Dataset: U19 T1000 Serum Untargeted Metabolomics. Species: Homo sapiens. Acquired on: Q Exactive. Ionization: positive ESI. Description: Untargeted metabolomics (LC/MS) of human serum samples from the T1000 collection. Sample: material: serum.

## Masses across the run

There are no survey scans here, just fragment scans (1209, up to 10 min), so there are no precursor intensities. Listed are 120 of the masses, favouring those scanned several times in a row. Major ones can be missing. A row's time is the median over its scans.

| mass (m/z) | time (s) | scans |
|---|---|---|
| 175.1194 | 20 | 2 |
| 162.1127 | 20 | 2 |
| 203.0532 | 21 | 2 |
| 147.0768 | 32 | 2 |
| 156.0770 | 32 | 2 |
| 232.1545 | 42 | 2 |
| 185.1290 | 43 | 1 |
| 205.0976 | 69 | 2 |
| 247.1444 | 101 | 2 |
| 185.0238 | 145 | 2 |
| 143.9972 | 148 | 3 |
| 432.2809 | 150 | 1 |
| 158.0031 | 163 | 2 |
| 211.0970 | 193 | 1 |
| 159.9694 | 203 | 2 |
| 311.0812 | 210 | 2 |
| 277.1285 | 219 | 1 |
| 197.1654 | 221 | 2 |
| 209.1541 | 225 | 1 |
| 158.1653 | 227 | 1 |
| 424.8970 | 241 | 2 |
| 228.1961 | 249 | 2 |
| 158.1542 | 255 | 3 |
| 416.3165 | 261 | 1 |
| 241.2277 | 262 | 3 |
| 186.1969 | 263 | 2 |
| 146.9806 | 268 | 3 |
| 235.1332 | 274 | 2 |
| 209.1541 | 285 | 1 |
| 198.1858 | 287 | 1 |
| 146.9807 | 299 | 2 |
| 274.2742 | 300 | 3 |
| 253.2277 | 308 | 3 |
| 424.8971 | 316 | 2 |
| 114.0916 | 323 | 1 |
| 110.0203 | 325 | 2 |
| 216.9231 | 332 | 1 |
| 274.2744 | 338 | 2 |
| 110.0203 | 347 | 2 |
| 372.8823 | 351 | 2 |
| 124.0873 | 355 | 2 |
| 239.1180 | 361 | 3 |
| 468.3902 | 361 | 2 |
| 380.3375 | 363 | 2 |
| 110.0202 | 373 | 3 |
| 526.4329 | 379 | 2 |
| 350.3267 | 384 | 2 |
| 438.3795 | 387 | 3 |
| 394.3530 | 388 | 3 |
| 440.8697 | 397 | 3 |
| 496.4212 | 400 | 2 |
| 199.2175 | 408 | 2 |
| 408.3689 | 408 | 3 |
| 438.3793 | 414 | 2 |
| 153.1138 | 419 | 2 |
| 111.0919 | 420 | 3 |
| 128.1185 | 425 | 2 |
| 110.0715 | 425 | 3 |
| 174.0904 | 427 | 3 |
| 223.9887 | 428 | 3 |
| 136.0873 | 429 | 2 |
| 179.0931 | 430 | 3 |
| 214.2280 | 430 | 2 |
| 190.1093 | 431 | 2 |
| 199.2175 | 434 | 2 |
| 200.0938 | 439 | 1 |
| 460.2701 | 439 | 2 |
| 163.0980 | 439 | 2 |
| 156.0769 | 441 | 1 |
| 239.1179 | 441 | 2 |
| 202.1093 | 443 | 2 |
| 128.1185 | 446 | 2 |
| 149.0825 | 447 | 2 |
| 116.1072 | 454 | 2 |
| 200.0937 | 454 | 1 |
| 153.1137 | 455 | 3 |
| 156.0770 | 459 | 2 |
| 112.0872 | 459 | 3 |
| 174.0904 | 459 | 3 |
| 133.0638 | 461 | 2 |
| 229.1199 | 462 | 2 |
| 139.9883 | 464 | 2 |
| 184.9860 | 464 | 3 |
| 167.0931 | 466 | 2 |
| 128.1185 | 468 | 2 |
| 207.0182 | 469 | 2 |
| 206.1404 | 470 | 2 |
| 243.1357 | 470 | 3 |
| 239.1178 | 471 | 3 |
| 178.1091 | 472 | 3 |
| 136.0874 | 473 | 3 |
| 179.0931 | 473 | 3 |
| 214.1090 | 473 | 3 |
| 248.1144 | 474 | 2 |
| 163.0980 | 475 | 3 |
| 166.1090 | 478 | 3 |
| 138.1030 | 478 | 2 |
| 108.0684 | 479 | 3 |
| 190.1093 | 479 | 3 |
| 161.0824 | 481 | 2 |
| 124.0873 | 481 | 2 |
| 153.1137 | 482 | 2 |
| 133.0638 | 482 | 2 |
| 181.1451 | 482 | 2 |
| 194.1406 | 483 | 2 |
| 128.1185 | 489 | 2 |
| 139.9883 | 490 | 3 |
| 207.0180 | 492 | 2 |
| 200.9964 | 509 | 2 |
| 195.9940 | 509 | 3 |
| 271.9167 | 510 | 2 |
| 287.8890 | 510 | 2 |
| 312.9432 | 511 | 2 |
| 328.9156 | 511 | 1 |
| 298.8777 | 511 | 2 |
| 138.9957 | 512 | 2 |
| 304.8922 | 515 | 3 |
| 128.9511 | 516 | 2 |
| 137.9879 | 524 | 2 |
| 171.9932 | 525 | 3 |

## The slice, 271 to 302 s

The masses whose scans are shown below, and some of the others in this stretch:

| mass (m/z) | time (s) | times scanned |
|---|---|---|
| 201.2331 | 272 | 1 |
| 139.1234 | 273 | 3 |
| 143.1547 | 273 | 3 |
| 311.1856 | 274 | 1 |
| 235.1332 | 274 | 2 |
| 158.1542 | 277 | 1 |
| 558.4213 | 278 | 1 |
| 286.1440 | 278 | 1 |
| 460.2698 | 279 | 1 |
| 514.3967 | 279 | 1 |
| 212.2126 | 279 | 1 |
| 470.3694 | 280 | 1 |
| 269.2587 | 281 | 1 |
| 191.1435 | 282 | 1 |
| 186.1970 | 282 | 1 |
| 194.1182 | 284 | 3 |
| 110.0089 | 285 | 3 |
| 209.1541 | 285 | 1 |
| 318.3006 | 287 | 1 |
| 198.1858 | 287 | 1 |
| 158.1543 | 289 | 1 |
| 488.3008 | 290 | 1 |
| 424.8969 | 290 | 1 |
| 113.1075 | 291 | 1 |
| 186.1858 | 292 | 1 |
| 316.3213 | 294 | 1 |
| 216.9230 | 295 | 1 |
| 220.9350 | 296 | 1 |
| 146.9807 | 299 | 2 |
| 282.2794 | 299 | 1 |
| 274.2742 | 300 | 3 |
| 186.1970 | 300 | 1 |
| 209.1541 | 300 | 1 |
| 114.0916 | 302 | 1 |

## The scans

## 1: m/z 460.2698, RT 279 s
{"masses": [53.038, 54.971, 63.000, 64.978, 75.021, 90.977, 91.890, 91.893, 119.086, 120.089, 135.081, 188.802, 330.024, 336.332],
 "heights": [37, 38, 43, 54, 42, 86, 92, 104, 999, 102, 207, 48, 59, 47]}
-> Low-mass fragments fit 135.081 C9H11O+, 119.086 C9H11+.

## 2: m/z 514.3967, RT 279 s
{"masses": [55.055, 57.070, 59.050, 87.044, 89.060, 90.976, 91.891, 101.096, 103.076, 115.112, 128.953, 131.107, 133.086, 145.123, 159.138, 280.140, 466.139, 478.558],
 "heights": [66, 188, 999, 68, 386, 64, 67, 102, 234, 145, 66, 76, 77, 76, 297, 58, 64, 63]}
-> Best ion formula, uncertain: C25H56NO9+. (p = 0.58).
Fragment ions:
  55.055 C4H7+
  57.070 C4H9+
  59.050 C3H7O+
  87.044 C4H7O2+
  89.060 C4H9O2+
  101.096 C6H13O+
  103.076 C5H11O2+
  115.112 C7H15O+
  131.107 C7H15O2+
  133.086 C6H13O3+
  145.123 C8H17O2+
  159.138 C9H19O2+
  280.140 C11H22NO7+

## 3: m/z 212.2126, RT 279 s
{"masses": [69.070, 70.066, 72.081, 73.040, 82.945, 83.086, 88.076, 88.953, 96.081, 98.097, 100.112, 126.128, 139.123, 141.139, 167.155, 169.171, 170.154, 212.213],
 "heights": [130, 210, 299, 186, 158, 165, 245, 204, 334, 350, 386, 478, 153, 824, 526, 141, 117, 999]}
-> Ion C12H26N3+, likely [M+H]+ of C12H25N3; structure open. (p = 0.86).
Fragment ions:
  69.070 C5H9+
  70.066 C4H8N+
  72.081 C4H10N+
  83.086 C6H11+
  96.081 C6H10N+
  98.097 C6H12N+
  100.112 C6H14N+
  126.128 C8H16N+ loss of C4H10N2
  139.123 C8H15N2+ loss of C4H11N
  141.139 C8H17N2+ loss of C4H9N
  167.155 C10H19N2+ loss of C2H7N
  169.171 C10H21N2+ loss of C2H5N
  212.213 C12H26N3+ precursor

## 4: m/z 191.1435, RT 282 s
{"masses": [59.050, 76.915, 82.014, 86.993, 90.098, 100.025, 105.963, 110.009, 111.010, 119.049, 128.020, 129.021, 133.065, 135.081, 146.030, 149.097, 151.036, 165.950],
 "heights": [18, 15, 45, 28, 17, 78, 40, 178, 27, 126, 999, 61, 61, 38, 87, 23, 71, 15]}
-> Best ion formula, uncertain: C13H19O+. This spectrum alone may not be enough to confirm it. Much of the strong signal is not assigned to this ion.

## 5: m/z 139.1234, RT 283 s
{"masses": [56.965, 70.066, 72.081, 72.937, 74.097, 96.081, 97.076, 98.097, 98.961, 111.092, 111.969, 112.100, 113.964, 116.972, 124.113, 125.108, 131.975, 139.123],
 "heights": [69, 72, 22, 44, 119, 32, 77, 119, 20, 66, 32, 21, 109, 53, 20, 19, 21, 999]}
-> Best ion formula, uncertain: C8H15N2+. This spectrum alone may not be enough to confirm it. (p = 0.83).
Fragment ions:
  70.066 C4H8N+ loss of C4H7N
  72.081 C4H10N+ loss of C4H5N
  74.097 C4H12N+ loss of C4H3N
  96.081 C6H10N+ loss of C2H5N
  97.076 C5H9N2+ loss of C3H6
  98.097 C6H12N+ loss of C2H3N
  111.092 C6H11N2+ loss of C2H4
  125.108 C7H13N2+ loss of CH2
  139.123 C8H15N2+ precursor

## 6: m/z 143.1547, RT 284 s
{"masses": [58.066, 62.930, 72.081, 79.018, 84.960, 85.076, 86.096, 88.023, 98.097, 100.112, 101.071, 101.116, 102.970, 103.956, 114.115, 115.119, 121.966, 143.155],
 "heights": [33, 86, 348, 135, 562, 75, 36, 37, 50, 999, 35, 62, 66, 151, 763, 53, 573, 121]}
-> Ion C8H19N2+, likely [M+H]+ of C8H18N2; structure open. (p = 0.74).
Fragment ions:
  72.081 C4H10N+ loss of C4H9N
  85.076 C4H9N2+ loss of C4H10
  98.097 C6H12N+ loss of C2H7N
  100.112 C6H14N+ loss of C2H5N
  143.155 C8H19N2+ precursor

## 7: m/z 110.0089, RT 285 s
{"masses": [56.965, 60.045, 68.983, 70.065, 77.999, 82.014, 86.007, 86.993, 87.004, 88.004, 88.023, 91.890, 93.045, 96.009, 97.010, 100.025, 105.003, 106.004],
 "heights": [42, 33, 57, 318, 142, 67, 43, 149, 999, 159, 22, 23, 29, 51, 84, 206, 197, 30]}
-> Likely magnesium adduct ion: MgC3H4NO2+. (p = 0.94)

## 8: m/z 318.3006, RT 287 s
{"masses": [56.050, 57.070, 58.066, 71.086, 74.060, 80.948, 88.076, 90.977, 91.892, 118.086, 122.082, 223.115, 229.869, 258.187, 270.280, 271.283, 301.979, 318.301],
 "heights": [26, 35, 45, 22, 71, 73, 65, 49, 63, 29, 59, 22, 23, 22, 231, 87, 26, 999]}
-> Tentatively N,N-bis(2-hydroxyethyl)tetradecan-1-amine oxide, CCCCCCCCCCCCCC[N+]([O-])(CCO)CCO or a related isomer (C18H39NO3, [M+H]+). (p = 0.68). Class: Organonitrogen compounds.
Fragment ions:
  56.050 C3H6N+
  57.070 C4H9+
  58.066 C3H8N+
  71.086 C5H11+
  74.060 C3H8NO+
  88.076 C4H10NO+
  118.086 C5H12NO2+
  122.082 C4H12NO3+
  270.280 C17H36NO+ loss of CH4O2
  318.301 C18H40NO3+ precursor

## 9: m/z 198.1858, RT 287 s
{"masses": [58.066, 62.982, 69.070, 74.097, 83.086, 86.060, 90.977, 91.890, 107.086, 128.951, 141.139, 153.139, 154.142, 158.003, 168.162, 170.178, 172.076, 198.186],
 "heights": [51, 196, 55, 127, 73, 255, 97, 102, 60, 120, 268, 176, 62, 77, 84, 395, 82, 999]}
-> Best ion formula, uncertain: C12H24NO+. This spectrum alone may not be enough to confirm it.

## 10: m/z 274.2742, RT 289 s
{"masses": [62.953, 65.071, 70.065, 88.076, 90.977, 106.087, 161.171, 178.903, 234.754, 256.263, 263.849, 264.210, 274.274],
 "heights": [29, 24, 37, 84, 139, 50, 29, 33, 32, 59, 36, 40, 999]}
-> The ion is C16H36NO2+.

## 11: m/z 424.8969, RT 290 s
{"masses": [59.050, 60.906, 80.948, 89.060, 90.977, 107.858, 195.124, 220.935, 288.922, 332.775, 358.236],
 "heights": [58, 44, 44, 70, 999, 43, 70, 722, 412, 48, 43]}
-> Low-mass fragments fit 89.060 C4H9O2+, 59.050 C3H7O+.

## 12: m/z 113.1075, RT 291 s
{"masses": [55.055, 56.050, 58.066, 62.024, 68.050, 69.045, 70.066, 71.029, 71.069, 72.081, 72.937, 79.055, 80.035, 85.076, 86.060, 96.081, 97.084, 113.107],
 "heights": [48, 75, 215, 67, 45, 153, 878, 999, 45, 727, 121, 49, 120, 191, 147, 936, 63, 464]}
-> The ion is C6H13N2+. (p = 1.00).
Fragment ions:
  55.055 C4H7+ loss of C2H6N2
  56.050 C3H6N+ loss of C3H7N
  58.066 C3H8N+ loss of C3H5N
  68.050 C4H6N+ loss of C2H7N
  69.045 C3H5N2+ loss of C3H8
  70.066 C4H8N+ loss of C2H5N
  72.081 C4H10N+ loss of C2H3N
  85.076 C4H9N2+ loss of C2H4
  96.081 C6H10N+ loss of NH3
  113.107 C6H13N2+ precursor

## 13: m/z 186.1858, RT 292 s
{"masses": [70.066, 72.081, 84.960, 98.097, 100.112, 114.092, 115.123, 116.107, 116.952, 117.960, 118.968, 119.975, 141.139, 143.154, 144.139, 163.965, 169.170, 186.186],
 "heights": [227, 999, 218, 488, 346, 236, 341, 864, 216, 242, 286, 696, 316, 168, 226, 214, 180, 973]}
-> Ion C11H24NO+, likely [M+H]+ of C11H23NO; structure open. (p = 0.87).
Possible structures for C11H23NO [M+H]+ (probability):
  CCC(C)CNC(=O)C(C)C(C)C (in silico): 7%
  2,3-dimethyl-N-(3-methylbutyl)butanamide, CC(C)CCNC(=O)C(C)C(C)C: 4%
  other: 89%
Fragment ions:
  70.066 C4H8N+
  72.081 C4H10N+
  98.097 C6H12N+ loss of C5H12O
  100.112 C6H14N+ loss of C5H10O
  114.092 C6H12NO+ loss of C5H12
  116.107 C6H14NO+ loss of C5H10
  144.139 C8H18NO+ loss of C3H6
  186.186 C11H24NO+ precursor

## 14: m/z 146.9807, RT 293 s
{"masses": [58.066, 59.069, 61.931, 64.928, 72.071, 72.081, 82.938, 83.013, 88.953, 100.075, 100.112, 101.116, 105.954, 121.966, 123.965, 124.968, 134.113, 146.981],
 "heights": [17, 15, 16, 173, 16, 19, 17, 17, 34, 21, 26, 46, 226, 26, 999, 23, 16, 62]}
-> Likely inorganic or metal-containing ion. (p = 0.80)

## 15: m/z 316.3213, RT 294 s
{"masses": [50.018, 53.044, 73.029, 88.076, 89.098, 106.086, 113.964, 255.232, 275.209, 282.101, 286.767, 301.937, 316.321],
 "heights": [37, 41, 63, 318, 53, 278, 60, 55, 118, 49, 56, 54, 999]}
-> Best ion formula, uncertain: C19H42NO2+. (p = 0.76).
Possible structures for C19H38O2 [M+NH4]+ (probability):
  FA 19:0, CCCCCCCCCCCCCCCCCCC(=O)O: 29%
  Methyl stearate, CCCCCCCCCCCCCCCCCC(=O)OC: 7%
  other: 64%
Fragment ions:
  73.029 C3H5O2+
  88.076 C4H10NO+
  106.086 C4H12NO2+
  316.321 C19H42NO2+ precursor

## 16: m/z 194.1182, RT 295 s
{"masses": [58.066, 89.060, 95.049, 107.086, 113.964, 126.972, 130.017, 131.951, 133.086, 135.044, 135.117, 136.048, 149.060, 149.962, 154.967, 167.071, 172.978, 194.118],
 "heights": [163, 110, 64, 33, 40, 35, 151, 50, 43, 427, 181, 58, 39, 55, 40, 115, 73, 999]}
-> Best ion formula, uncertain: C11H16NO2+. (p = 0.62).
Possible structures (probability):
  (3-carboxyphenyl)methyl-trimethylazanium, C[N+](C)(C)Cc1cccc(C(=O)O)c1 as [M]+: 34%
  (4-carboxyphenyl)methyl-trimethylazanium, C[N+](C)(C)Cc1ccc(C(=O)O)cc1 as [M]+: 12%
  1,3-Benzodioxolylbutanamine, CCC(N)Cc1ccc2c(c1)OCO2 as [M+H]+: 5%
  other: 49%
Fragment ions:
  58.066 C3H8N+
  95.049 C6H7O+ loss of C5H9NO
  107.086 C8H11+ loss of C3H5NO2
  135.044 C8H7O2+ loss of C3H9N
  135.117 C10H15+ loss of CHNO2
  149.060 C9H9O2+ loss of C2H7N
  194.118 C11H16NO2+ precursor

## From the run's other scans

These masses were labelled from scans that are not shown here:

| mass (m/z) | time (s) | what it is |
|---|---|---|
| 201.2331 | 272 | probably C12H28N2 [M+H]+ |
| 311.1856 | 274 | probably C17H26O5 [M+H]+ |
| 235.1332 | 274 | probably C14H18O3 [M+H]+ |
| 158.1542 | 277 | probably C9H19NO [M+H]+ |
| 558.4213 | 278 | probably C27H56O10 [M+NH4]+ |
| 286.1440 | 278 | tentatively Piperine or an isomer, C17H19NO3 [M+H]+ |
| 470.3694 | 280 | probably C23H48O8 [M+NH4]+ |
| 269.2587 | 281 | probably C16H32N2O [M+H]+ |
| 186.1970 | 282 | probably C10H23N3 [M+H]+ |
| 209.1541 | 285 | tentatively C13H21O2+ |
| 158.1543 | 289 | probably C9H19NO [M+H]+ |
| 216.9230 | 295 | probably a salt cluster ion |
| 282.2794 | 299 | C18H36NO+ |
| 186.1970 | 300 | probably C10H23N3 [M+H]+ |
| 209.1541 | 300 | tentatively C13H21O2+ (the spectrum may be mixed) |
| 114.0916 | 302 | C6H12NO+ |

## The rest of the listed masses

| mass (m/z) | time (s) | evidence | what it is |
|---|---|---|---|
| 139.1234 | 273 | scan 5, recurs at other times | tentatively C8H15N2+ (perhaps background, or a peak's tail) |
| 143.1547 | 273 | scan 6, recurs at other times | probably C8H18N2 [M+H]+ (perhaps background, or a peak's tail) |
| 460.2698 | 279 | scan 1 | not assigned |
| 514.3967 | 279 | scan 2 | tentatively C25H56NO9+ |
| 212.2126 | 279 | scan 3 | probably C12H25N3 [M+H]+ |
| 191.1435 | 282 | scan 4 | tentatively C13H19O+ (the spectrum may be mixed) |
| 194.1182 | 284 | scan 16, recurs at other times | tentatively C11H16NO2+ (perhaps background, or a peak's tail) |
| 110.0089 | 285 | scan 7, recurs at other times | probably a magnesium adduct ion (perhaps background, or a peak's tail) |
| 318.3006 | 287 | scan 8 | tentatively N,N-bis(2-hydroxyethyl)tetradecan-1-amine oxide or an isomer, C18H39NO3 [M+H]+, usually a lab contaminant |
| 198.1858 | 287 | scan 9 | tentatively C12H24NO+ |
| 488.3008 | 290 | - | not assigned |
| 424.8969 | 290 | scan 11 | not assigned |
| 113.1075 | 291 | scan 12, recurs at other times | C6H13N2+ (perhaps background, or a peak's tail) |
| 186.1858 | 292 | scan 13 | probably C11H23NO [M+H]+ |
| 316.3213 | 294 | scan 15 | tentatively C19H42NO2+ |
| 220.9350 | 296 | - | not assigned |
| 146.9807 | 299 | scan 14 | probably an inorganic or metal-containing ion |
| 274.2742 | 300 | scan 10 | probably C16H36NO2+ |